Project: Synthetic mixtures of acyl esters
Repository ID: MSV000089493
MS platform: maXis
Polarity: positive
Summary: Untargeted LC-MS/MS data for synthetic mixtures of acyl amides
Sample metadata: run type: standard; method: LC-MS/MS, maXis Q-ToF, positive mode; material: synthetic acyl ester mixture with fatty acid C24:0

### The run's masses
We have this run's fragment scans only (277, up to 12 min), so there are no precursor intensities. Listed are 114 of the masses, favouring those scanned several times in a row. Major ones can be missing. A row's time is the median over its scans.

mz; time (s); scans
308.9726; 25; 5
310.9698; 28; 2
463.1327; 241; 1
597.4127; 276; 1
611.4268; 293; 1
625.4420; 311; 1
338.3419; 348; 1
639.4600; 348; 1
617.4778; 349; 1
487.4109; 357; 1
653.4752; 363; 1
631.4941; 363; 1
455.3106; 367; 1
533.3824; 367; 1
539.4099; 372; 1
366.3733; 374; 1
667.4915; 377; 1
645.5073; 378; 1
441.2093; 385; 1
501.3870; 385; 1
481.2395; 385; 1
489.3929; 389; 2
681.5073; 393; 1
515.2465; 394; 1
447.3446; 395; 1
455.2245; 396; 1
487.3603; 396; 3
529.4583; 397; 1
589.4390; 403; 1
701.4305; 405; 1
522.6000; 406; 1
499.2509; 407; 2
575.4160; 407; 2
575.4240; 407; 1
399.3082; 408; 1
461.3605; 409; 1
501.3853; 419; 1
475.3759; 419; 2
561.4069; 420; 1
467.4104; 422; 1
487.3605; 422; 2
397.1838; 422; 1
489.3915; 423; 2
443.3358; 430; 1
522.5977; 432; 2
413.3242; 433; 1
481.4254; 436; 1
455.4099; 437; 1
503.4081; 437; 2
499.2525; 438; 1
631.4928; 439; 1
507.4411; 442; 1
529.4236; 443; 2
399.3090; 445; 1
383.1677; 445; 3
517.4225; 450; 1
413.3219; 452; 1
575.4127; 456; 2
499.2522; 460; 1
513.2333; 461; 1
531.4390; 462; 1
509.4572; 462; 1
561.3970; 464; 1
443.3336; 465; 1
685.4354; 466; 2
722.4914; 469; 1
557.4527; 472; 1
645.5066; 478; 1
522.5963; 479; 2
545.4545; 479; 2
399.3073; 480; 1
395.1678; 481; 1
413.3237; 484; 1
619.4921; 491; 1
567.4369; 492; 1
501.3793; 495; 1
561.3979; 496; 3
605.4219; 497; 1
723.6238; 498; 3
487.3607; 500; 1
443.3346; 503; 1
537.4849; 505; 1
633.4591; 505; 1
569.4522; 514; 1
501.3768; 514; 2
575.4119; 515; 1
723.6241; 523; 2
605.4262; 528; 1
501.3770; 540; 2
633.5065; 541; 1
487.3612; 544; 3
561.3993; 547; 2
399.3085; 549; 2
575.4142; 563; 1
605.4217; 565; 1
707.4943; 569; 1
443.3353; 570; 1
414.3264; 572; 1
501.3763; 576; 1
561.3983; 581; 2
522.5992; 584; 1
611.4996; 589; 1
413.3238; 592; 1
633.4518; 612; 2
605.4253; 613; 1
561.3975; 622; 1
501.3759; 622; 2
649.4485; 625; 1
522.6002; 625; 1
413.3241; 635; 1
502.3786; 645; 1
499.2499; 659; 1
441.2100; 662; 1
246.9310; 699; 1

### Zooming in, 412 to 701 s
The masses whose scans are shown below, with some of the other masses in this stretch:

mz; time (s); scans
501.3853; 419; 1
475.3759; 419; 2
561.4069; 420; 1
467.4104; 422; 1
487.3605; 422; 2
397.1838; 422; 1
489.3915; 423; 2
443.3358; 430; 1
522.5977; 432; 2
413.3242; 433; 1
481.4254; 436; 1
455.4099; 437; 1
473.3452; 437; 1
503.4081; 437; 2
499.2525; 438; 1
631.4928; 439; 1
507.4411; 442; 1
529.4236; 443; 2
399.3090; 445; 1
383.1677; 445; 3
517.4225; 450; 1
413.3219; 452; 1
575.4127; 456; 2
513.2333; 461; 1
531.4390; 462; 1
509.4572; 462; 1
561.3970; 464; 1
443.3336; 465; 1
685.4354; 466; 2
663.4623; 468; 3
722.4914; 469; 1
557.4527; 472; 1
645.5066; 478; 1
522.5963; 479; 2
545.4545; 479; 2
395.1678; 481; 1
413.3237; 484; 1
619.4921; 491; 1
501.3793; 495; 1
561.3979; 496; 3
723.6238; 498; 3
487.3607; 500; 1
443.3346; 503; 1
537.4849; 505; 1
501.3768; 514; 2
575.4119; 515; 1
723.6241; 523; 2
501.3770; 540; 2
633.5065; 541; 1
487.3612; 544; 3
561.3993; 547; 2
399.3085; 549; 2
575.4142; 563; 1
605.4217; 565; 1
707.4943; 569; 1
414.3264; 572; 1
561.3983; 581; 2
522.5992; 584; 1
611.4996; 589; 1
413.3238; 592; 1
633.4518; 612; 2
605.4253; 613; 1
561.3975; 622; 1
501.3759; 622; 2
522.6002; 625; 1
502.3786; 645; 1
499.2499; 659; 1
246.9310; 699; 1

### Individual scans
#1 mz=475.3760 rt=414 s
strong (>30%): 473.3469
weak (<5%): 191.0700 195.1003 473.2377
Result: Ion formula C28H52NaO4+; adduct and structure open. This scan alone may not settle the call. Some main peaks are unassigned, so the spectrum may be mixed.

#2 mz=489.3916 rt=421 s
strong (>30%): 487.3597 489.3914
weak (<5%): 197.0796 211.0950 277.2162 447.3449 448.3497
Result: Ion formula C29H54NaO4+; adduct and structure open. This ion alone may not settle the call.

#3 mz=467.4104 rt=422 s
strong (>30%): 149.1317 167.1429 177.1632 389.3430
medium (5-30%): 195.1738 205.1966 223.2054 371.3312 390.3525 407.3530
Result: C29H55O4+; most likely C29H54O4 as [M+H]+. No structure assigned.
Annotated peaks:
  149.1317 C11H17+
  167.1429 C11H19O+
  177.1632 C13H21+
  195.1738 C13H23O+
  223.2054 C15H27O+
  371.3312 C26H43O+
  407.3530 C26H47O3+
Structure candidates for C29H54O4 [M+H]+, most likely first:
  0.08 3-[(Z)-pentadec-10-enoyl]oxytetradecanoic acid, CCCCC=CCCCCCCCCC(=O)OC(CCCCCCCCCCC)CC(=O)O
  0.05 C=CCCCCCCCCC(=O)OC(CCCCCCCCCCCCCCCC)C(=O)O (in silico)
  0.05 3-tridec-12-enoyloxyhexadecanoic acid, C=CCCCCCCCCCCC(=O)OC(CCCCCCCCCCCCC)CC(=O)O
  0.05 3-[(Z)-tetradec-9-enoyl]oxypentadecanoic acid, CCCCC=CCCCCCCCC(=O)OC(CCCCCCCCCCCC)CC(=O)O
  0.03 C=CCCCCCCCCC(=O)OC(CCCCCCCCCCCCCCC)CC(=O)O (in silico)
  0.74 not listed

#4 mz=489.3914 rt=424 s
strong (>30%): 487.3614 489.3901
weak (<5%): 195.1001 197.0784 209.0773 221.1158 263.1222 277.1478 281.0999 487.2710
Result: Elutes with scan 3, and the two masses fit one molecule, C29H54O4, as [M+H]+ there and [M+Na]+ here. That would make the ion C29H54NaO4+.

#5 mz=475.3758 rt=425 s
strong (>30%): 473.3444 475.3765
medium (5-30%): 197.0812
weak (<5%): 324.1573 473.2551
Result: Ion formula C28H52NaO4+; adduct and structure open. This ion alone may not settle the call. Some main peaks are unassigned, so the spectrum may be mixed.

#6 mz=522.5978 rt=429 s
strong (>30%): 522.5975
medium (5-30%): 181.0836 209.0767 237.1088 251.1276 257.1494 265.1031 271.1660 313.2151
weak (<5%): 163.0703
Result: Ion formula probably C36H76N+.

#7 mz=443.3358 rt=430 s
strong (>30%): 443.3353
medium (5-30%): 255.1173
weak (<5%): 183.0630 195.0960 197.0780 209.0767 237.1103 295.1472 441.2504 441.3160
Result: Likely siloxane background ion. This scan alone may not settle the call.

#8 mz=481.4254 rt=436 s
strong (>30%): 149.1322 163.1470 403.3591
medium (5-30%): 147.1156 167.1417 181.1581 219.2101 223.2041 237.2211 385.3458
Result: C30H57O4+; most likely C30H56O4 as [M+H]+. No structure assigned.
Annotated peaks:
  147.1156 C11H15+
  149.1322 C11H17+
  163.1470 C12H19+
  181.1581 C12H21O+
  219.2101 C16H27+
  237.2211 C16H29O+
  385.3458 C27H45O+

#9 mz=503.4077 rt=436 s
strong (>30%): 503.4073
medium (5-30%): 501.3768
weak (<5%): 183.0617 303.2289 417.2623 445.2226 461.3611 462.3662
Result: Appears at about the same time as scan 8, and the two masses fit one molecule, C30H56O4, as [M+H]+ there and [M+Na]+ here. So this ion is probably C30H56NaO4+.

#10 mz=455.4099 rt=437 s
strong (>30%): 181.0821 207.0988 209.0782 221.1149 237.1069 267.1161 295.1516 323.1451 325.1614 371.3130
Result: Ion formula probably C28H55O4+. Some main peaks are unassigned, so the spectrum may be mixed.

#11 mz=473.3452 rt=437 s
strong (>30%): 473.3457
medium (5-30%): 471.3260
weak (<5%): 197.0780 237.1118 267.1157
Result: Ion formula probably C24H50NaO7+. This scan alone may not settle the call.

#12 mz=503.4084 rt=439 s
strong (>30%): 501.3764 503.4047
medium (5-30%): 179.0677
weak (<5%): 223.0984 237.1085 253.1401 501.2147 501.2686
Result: Appears at about the same time as scan 8, and together they fit one molecule, C30H56O4, as [M+H]+ there and [M+Na]+ here. So this ion is probably C30H56NaO4+.

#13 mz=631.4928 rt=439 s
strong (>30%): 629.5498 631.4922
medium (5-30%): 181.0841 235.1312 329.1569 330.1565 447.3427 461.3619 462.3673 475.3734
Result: Ion formula probably C37H68NaO6+. This ion alone may not settle the call.

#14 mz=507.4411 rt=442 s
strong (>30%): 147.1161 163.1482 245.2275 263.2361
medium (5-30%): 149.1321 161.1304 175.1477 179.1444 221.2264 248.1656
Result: Fragments with one fitting formula: 163.1482 C12H19+, 149.1321 C11H17+, 147.1161 C11H15+. No formula scored well. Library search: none.

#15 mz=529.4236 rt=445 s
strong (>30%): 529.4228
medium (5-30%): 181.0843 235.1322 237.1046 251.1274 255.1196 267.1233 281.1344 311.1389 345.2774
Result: Ion formula C32H58NaO4+; adduct and structure open. This ion alone may not settle the call.

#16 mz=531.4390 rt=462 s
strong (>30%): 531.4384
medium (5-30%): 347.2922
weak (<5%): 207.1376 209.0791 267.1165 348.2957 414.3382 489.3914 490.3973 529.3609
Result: Ion formula probably C32H60NaO4+. This scan alone may not settle the call.
Annotated peaks:
  207.1376 C13H19O2+
  489.3914 C29H54NaO4+
  531.4384 C32H60NaO4+ (precursor)
Structure candidates for C32H60O4 [M+Na]+, most likely first:
  0.29 10-undecanoyloxyhenicos-11-enoic acid, CCCCCCCCCC=CC(CCCCCCCCC(=O)O)OC(=O)CCCCCCCCCC
  0.71 not listed

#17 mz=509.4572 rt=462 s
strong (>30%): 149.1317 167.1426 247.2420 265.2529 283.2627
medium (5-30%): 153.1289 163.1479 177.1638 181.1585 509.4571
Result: Ion formula C32H61O4+; adduct and structure open.
Annotated peaks:
  149.1317 C11H17+
  163.1479 C12H19+
  167.1426 C11H19O+
  177.1638 C13H21+
  181.1585 C12H21O+
  247.2420 C18H31+
  265.2529 C18H33O+
  283.2627 C18H35O2+
  509.4571 C32H61O4+ (precursor)

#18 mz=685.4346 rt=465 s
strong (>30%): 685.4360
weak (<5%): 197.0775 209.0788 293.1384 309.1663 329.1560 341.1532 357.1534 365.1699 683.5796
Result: Ion formula C42H63NaO4P+; adduct and structure open. This ion alone may not settle the call.

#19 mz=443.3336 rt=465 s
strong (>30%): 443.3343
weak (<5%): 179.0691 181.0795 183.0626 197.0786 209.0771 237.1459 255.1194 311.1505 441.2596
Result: Likely siloxane background ion. This scan alone may not settle the call.

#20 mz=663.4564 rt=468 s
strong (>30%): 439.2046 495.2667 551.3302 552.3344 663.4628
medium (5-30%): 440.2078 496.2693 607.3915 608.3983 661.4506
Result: Tris(2,4-di-tert-butylphenyl)phosphate, C42H63O4P, [M+H]+, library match (level 2). SMILES CC(C)(C)c1ccc(OP(=O)(Oc2ccc(C(C)(C)C)cc2C(C)(C)C)Oc2ccc(C(C)(C)C)cc2C(C)(C)C)c(C(C)(C)C)c1.
Annotated peaks:
  439.2046 C26H32O4P+
  495.2667 C30H40O4P+
  552.3344 C34H49O4P+•
  607.3915 C38H56O4P+
  608.3983 C38H57O4P+•

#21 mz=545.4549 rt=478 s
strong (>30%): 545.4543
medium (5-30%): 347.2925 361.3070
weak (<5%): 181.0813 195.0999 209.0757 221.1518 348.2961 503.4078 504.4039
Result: Ion formula probably C33H62NaO4+. This scan alone may not settle the call.
Annotated peaks:
  221.1518 C12H22NaO2+
  361.3070 C22H42NaO2+
  503.4078 C30H56NaO4+
  545.4543 C33H62NaO4+ (precursor)

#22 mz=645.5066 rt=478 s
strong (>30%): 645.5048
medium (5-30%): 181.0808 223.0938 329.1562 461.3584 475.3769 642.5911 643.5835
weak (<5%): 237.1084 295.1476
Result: Ion formula probably C38H70NaO6+. This scan alone may not settle the call.

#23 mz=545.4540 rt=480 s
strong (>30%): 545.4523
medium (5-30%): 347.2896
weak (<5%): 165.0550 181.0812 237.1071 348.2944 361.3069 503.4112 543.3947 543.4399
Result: Ion formula probably C33H62NaO4+. This scan alone may not settle the call.

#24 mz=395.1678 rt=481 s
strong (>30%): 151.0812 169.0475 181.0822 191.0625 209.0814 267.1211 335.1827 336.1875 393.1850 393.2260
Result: Ion formula probably C18H28NaO8+.

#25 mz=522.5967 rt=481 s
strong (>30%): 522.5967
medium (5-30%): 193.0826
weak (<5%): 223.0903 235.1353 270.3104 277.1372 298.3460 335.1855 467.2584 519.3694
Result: Ion formula probably C36H76N+.

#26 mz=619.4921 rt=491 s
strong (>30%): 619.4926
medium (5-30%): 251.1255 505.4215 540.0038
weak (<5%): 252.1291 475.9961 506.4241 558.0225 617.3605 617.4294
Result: Ion formula probably C36H68NaO6+. This scan alone may not settle the call.
Annotated peaks:
  251.1255 C12H20NaO4+
  505.4215 C30H58NaO4+
  619.4926 C36H68NaO6+ (precursor)

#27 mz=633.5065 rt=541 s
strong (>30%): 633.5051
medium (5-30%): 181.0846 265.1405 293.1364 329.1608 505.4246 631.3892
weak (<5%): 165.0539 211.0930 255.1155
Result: Ion formula probably C37H70NaO6+. This scan alone may not settle the call.
Annotated peaks:
  165.0539 C9H9O3+
  211.0930 C9H16NaO4+
  265.1405 C13H22NaO4+
  505.4246 C32H57O4+
  633.5051 C37H70NaO6+ (precursor)

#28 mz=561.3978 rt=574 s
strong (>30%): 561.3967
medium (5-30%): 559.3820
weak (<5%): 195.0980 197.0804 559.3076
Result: Ion formula probably C28H58NaO9+.

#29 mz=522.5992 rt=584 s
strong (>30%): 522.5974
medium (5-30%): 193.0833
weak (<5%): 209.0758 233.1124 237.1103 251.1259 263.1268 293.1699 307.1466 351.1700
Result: Ion formula probably C36H76N+. This scan alone may not settle the call.

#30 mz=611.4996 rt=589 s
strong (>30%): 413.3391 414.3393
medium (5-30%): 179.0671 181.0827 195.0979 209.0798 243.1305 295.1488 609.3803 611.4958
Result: C38H68NaO4+; most likely C38H68O4 as [M+Na]+. No structure assigned. This scan alone may not settle the call.
Annotated peaks:
  179.0671 C8H12NaO3+
  195.0979 C9H16NaO3+
  209.0798 C11H13O4+
  611.4958 C38H68NaO4+ (precursor)

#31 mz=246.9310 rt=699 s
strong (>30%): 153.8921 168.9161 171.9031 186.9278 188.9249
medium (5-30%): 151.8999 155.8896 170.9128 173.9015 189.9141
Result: Likely inorganic or metal-containing ion.

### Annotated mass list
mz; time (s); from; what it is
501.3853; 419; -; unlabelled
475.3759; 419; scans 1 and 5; probably C28H52NaO4+ (the spectrum may be mixed)
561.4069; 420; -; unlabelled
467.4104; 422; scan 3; probably C29H54O4 [M+H]+
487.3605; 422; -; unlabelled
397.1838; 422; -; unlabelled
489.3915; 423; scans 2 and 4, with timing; probably [M+Na]+ of the molecule that gives 467.4104 (C29H54O4)
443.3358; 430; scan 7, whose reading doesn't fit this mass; unlabelled
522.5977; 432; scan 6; tentatively C36H76N+
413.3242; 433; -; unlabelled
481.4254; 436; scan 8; probably C30H56O4 [M+H]+
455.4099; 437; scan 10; tentatively C28H55O4+ (the spectrum may be mixed)
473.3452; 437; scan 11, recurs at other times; tentatively C24H50NaO7+ (perhaps background, or a peak's tail)
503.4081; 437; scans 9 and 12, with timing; probably [M+Na]+ of the molecule that gives 481.4254 (C30H56O4)
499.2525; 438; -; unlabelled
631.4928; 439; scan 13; tentatively C37H68NaO6+
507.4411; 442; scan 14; unlabelled
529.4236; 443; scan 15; probably C32H58NaO4+
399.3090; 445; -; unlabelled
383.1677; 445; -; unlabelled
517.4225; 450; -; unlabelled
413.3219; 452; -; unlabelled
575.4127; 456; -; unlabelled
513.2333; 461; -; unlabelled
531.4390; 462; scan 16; tentatively C32H60NaO4+
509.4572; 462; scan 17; C32H61O4+
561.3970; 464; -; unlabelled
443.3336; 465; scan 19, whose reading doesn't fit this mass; unlabelled
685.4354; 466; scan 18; probably C42H63NaO4P+
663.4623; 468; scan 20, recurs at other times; putatively Tris(2,4-di-tert-butylphenyl)phosphate, C42H63O4P [M+H]+, usually a lab contaminant (perhaps background, or a peak's tail)
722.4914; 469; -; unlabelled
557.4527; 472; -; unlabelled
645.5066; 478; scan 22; tentatively C38H70NaO6+
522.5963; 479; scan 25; tentatively C36H76N+
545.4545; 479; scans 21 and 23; tentatively C33H62NaO4+
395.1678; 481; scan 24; tentatively C18H28NaO8+
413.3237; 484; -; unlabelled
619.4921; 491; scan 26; tentatively C36H68NaO6+
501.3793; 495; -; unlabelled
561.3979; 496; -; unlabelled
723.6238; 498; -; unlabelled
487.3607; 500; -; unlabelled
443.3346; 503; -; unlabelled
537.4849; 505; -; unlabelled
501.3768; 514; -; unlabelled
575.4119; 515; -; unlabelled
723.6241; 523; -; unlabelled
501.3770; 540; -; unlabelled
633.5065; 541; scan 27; tentatively C37H70NaO6+
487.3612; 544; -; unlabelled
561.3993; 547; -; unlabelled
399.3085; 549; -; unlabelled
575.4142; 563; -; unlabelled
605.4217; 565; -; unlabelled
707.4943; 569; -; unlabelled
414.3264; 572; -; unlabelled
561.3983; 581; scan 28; tentatively C28H58NaO9+
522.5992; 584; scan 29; tentatively C36H76N+
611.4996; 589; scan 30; probably C38H68O4 [M+Na]+
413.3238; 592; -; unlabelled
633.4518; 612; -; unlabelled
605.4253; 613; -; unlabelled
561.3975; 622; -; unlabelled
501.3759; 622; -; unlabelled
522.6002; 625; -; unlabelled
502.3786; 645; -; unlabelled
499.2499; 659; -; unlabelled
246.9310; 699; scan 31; probably an inorganic or metal-containing ion

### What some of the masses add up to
- At 422 s, 2 masses probably come from one molecule, C29H54O4: 467.4104 [M+H]+ and 489.3915 [M+Na]+.
- At 436 s, 2 masses probably come from one molecule, C30H56O4: 481.4254 [M+H]+ and 503.4081 [M+Na]+.